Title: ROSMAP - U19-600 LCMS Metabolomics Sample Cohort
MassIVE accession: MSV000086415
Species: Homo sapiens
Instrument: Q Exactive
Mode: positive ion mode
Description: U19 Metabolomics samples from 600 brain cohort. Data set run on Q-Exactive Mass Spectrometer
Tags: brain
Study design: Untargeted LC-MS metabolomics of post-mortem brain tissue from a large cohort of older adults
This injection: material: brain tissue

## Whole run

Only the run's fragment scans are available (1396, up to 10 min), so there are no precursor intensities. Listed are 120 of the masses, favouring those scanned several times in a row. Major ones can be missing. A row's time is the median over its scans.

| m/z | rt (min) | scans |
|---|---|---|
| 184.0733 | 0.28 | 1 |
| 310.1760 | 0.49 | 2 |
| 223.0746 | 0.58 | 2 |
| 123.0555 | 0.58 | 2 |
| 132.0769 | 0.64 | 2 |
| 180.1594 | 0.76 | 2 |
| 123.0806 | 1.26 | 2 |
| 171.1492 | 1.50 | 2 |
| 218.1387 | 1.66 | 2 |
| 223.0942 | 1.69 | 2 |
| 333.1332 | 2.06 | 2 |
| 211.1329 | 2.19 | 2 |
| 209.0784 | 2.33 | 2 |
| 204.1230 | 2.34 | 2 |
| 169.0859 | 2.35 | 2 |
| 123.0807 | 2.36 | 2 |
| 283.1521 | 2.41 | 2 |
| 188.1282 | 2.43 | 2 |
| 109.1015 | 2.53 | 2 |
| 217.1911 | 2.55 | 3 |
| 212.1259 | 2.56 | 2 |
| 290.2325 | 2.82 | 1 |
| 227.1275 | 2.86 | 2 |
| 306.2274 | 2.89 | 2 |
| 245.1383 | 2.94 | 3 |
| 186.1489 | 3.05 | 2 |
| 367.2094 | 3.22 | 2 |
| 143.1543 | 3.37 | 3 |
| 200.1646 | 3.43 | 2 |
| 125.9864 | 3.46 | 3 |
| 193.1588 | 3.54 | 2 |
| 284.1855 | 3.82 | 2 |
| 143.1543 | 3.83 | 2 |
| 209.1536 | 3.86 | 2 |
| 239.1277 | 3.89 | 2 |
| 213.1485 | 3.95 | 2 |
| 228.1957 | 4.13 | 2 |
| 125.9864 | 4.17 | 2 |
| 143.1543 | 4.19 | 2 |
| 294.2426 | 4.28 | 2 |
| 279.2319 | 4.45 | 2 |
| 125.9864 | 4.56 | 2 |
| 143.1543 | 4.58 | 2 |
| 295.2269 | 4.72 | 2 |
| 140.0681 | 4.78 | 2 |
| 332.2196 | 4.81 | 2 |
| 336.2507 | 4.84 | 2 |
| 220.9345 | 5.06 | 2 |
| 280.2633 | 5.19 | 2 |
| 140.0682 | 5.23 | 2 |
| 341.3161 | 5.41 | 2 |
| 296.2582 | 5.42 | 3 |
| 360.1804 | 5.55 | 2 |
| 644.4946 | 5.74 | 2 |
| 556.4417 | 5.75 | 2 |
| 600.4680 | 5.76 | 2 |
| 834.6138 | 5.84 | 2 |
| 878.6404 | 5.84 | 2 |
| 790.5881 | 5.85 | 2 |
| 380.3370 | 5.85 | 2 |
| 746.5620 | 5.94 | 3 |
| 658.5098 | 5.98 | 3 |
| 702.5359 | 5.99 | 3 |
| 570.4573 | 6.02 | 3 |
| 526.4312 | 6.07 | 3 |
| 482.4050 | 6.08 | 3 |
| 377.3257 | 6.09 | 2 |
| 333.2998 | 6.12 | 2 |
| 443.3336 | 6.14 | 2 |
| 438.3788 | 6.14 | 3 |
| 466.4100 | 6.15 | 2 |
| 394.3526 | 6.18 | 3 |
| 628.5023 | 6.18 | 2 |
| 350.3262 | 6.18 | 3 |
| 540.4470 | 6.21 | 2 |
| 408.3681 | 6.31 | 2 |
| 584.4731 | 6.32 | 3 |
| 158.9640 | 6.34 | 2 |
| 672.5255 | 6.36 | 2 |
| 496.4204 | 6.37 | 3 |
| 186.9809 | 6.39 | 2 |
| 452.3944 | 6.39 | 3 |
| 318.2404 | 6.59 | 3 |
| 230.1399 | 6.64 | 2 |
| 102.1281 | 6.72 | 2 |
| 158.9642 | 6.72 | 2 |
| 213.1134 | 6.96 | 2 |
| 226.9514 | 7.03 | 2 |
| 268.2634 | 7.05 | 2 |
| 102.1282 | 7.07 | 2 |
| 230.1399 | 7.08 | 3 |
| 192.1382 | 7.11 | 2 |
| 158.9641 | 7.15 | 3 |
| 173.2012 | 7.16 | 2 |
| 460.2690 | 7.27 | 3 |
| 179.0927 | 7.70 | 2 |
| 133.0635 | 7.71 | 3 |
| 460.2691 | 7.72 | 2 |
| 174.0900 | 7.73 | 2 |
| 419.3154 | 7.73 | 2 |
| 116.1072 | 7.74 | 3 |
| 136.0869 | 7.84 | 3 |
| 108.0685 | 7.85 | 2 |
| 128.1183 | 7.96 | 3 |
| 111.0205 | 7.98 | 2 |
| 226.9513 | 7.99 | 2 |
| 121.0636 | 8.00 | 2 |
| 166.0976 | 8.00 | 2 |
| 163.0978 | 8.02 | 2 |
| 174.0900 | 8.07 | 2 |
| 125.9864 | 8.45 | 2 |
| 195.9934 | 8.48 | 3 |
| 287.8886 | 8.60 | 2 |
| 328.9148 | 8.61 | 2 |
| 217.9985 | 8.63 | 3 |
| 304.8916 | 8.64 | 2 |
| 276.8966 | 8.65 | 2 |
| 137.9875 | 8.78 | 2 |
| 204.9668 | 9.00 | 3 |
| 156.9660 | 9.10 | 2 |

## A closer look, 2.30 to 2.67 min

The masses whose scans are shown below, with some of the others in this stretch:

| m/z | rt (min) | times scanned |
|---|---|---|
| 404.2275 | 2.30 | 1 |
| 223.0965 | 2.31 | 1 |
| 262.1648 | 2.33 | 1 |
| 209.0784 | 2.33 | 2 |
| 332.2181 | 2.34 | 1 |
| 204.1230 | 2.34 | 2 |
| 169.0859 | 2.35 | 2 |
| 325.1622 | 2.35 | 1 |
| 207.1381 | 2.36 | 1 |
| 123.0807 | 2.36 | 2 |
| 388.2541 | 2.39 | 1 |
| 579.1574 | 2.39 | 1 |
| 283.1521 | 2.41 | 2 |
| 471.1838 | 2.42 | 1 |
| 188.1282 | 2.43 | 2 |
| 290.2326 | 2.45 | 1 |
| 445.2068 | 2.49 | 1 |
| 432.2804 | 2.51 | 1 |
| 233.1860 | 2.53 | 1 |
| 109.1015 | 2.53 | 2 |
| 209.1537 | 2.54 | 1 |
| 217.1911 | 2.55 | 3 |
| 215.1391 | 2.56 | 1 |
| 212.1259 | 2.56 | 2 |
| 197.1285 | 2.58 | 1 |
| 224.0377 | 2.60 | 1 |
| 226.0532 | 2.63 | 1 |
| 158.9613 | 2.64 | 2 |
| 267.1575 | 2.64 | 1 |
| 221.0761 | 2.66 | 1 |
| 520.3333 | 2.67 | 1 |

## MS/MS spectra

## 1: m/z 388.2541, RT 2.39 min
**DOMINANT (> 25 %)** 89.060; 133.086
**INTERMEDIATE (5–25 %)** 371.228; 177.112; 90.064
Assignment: Precursor loses NH3 to 371.228. Likely Octaethylene glycol, OCCOCCOCCOCCOCCOCCOCCOCCO (C16H34O9, [M+NH4]+). (p = 0.90). Class: Organooxygen compounds.
Possible structures for C16H34O9 [M+NH4]+ (probability): 90% Octaethylene glycol, OCCOCCOCCOCCOCCOCCOCCOCCO; 10% not listed

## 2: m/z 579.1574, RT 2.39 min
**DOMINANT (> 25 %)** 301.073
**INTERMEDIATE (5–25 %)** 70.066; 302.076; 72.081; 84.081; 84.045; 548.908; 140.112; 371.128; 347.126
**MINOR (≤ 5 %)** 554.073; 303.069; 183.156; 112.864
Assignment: Best ion formula, uncertain: C24H28N8NaO4S2+. (p = 0.64)

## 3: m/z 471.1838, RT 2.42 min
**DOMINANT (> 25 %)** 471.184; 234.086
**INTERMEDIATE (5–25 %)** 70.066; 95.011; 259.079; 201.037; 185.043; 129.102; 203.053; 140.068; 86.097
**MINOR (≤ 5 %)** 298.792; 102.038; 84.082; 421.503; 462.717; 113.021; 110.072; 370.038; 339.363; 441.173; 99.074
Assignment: By mass alone: 129.102 C6H13N2O+, 86.097 C5H12N+.

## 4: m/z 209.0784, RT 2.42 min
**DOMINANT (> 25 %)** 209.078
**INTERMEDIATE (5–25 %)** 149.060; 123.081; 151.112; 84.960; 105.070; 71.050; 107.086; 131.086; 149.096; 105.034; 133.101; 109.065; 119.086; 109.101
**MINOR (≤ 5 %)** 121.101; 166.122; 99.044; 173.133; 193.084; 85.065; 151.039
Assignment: By mass alone: 123.081 C8H11O+, 109.101 C8H13+, 109.065 C7H9O+, 107.086 C8H11+, 99.044 C5H7O2+.

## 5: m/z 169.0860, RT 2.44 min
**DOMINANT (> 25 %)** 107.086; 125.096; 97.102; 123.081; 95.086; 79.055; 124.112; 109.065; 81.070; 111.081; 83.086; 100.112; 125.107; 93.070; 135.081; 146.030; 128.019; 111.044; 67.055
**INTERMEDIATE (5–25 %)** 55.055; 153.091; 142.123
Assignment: Precursor loses CO2 to 125.096, CH2O2 to 123.081, C2H4O2 to 109.065, C2H2O3 to 95.086. Peaks explained: 125.096 C8H13O+, 107.086 C8H11+, 97.102 C7H13+. Ion C9H13O3+, likely [M+H]+ of C9H12O3; structure open. (p = 0.83)

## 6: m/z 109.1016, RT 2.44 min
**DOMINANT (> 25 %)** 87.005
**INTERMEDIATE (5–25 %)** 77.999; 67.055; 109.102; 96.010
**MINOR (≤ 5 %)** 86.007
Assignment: Precursor loses C3H6 to 67.055. The ion is C8H13+. A better scan would help confirm this. Some main peaks are unassigned, so the spectrum may be mixed.

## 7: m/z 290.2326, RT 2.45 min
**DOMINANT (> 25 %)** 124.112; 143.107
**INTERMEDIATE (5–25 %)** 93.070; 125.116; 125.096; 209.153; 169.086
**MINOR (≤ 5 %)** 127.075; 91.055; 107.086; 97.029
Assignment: Best ion formula, uncertain: C15H32NO4+. (p = 0.70)

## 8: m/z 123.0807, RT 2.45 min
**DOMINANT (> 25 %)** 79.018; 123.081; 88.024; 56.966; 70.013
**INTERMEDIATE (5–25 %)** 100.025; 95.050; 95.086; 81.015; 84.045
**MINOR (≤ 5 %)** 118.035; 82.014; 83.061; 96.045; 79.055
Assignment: Peaks explained: 95.086 C7H11+, 95.050 C6H7O+, 79.018 C5H3O+. Ion C8H11O+, likely [M+H]+ of C8H10O; structure open.

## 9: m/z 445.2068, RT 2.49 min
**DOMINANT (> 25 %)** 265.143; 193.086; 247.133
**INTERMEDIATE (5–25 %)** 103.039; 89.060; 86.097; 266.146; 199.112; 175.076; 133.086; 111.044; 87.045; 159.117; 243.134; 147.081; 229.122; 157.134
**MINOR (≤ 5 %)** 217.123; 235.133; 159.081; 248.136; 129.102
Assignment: Precursor loses C6H12O6 to 265.143. By mass alone: 133.086 C6H13O3+, 111.044 C6H7O2+, 103.039 C4H7O3+, 89.060 C4H9O2+, 86.097 C5H12N+. Commonly read as 89.060 (polyethylene glycol unit), though other structures fit.

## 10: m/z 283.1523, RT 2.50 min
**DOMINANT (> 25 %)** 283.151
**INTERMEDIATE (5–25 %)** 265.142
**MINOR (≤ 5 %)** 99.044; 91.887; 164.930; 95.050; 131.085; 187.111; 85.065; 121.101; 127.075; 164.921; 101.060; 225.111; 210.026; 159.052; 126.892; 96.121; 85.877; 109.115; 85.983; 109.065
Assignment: Precursor loses H2O to 265.142. Best ion formula, uncertain: C13H24NaO5+. A better scan would help confirm this. (p = 0.77)

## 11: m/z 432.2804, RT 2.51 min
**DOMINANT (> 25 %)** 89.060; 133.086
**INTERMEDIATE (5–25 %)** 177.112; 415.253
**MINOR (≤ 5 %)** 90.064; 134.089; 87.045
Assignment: Likely Nonaethylene glycol, OCCOCCOCCOCCOCCOCCOCCOCCOCCO (C18H38O10, [M+NH4]+). (p = 0.87). Class: Organooxygen compounds.
Possible structures for C18H38O10 [M+NH4]+ (probability): 87% Nonaethylene glycol, OCCOCCOCCOCCOCCOCCOCCOCCOCCO; 13% not listed

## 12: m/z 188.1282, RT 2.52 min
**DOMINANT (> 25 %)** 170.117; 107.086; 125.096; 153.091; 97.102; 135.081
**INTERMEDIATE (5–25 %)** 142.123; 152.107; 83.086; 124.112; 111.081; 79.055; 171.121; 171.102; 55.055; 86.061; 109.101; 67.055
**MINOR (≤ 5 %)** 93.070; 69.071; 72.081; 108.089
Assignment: Precursor loses H2O to 170.117, H2O + NH3 to 153.091, 2 H2O to 152.107, CH2O2 to 142.123. [M+H]+ of C9H17NO3; best candidate, uncertain: 9-amino-9-oxononanoic acid, NC(=O)CCCCCCCC(=O)O. (p = 0.52). Class: Fatty Acyls.
Possible structures for C9H17NO3 [M+H]+ (probability): 52% 9-amino-9-oxononanoic acid, NC(=O)CCCCCCCC(=O)O; 7% 8-amino-7-oxononanoic acid, CC(N)C(=O)CCCCCC(=O)O; 5% 8-amino-2-methyl-8-oxooctanoic acid, CC(CCCCCC(N)=O)C(=O)O; 36% not listed

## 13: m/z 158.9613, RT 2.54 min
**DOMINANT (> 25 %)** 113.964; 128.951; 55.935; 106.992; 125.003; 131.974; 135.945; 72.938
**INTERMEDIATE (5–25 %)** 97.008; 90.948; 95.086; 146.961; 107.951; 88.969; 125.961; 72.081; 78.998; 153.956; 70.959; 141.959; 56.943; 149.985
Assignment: Likely salt cluster ion. (p = 0.80)

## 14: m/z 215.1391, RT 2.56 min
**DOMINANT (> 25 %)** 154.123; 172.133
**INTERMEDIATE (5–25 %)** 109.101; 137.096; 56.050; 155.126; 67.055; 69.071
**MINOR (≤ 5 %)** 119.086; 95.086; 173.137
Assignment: Precursor loses HNCO to 172.133. Likely Dethiobiotin, CC1NC(=O)NC1CCCCCC(=O)O (C10H18N2O3, [M+H]+). (p = 0.78).
Possible structures for C10H18N2O3 [M+H]+ (probability): 78% Dethiobiotin, CC1NC(=O)NC1CCCCCC(=O)O; 22% not listed

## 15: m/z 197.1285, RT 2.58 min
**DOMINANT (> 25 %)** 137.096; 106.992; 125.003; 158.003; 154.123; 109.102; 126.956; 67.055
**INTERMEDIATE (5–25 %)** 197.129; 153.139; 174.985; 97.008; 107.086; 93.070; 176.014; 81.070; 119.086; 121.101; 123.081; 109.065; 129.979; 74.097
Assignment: Precursor loses HNCO to 154.123, CO2 to 153.139. Fragments: 154.123 C9H16NO+, 137.096 C9H13O+, 109.102 C8H13+. Best ion formula, uncertain: C10H17N2O2+. (p = 0.76)

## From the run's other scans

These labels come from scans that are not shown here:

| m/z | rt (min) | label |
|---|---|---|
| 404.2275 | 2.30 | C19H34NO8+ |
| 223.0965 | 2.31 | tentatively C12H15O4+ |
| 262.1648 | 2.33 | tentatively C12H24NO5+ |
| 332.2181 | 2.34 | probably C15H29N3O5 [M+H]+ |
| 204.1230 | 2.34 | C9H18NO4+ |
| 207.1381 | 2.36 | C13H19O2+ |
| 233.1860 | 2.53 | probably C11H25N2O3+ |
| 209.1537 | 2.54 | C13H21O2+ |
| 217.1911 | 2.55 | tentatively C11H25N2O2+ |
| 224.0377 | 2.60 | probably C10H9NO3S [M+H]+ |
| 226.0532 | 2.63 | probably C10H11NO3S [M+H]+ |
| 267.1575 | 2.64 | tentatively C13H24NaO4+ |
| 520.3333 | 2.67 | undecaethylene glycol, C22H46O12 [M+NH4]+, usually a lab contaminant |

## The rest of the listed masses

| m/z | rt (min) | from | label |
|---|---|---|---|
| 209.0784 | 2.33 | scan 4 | not assigned |
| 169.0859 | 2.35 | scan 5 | probably C9H12O3 [M+H]+ |
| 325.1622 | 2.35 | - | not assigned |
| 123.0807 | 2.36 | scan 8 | probably C8H10O [M+H]+ |
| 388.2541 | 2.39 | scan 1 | likely Octaethylene glycol, C16H34O9 [M+NH4]+, usually a lab contaminant |
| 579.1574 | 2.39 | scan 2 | tentatively C24H28N8NaO4S2+ |
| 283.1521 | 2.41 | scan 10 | tentatively C13H24NaO5+ |
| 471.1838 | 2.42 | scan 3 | not assigned |
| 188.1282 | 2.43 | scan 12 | tentatively 9-amino-9-oxononanoic acid, C9H17NO3 [M+H]+ |
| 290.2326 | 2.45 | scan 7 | tentatively C15H32NO4+ |
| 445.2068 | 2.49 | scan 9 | not assigned |
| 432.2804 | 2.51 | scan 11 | likely Nonaethylene glycol, C18H38O10 [M+NH4]+, usually a lab contaminant |
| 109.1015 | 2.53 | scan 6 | probably C8H13+ (the spectrum may be mixed) |
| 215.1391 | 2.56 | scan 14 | likely Dethiobiotin, C10H18N2O3 [M+H]+ |
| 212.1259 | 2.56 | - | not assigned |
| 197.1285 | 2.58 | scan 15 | tentatively C10H17N2O2+ |
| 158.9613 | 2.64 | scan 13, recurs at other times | probably a salt cluster ion (perhaps background, or a peak's tail) |
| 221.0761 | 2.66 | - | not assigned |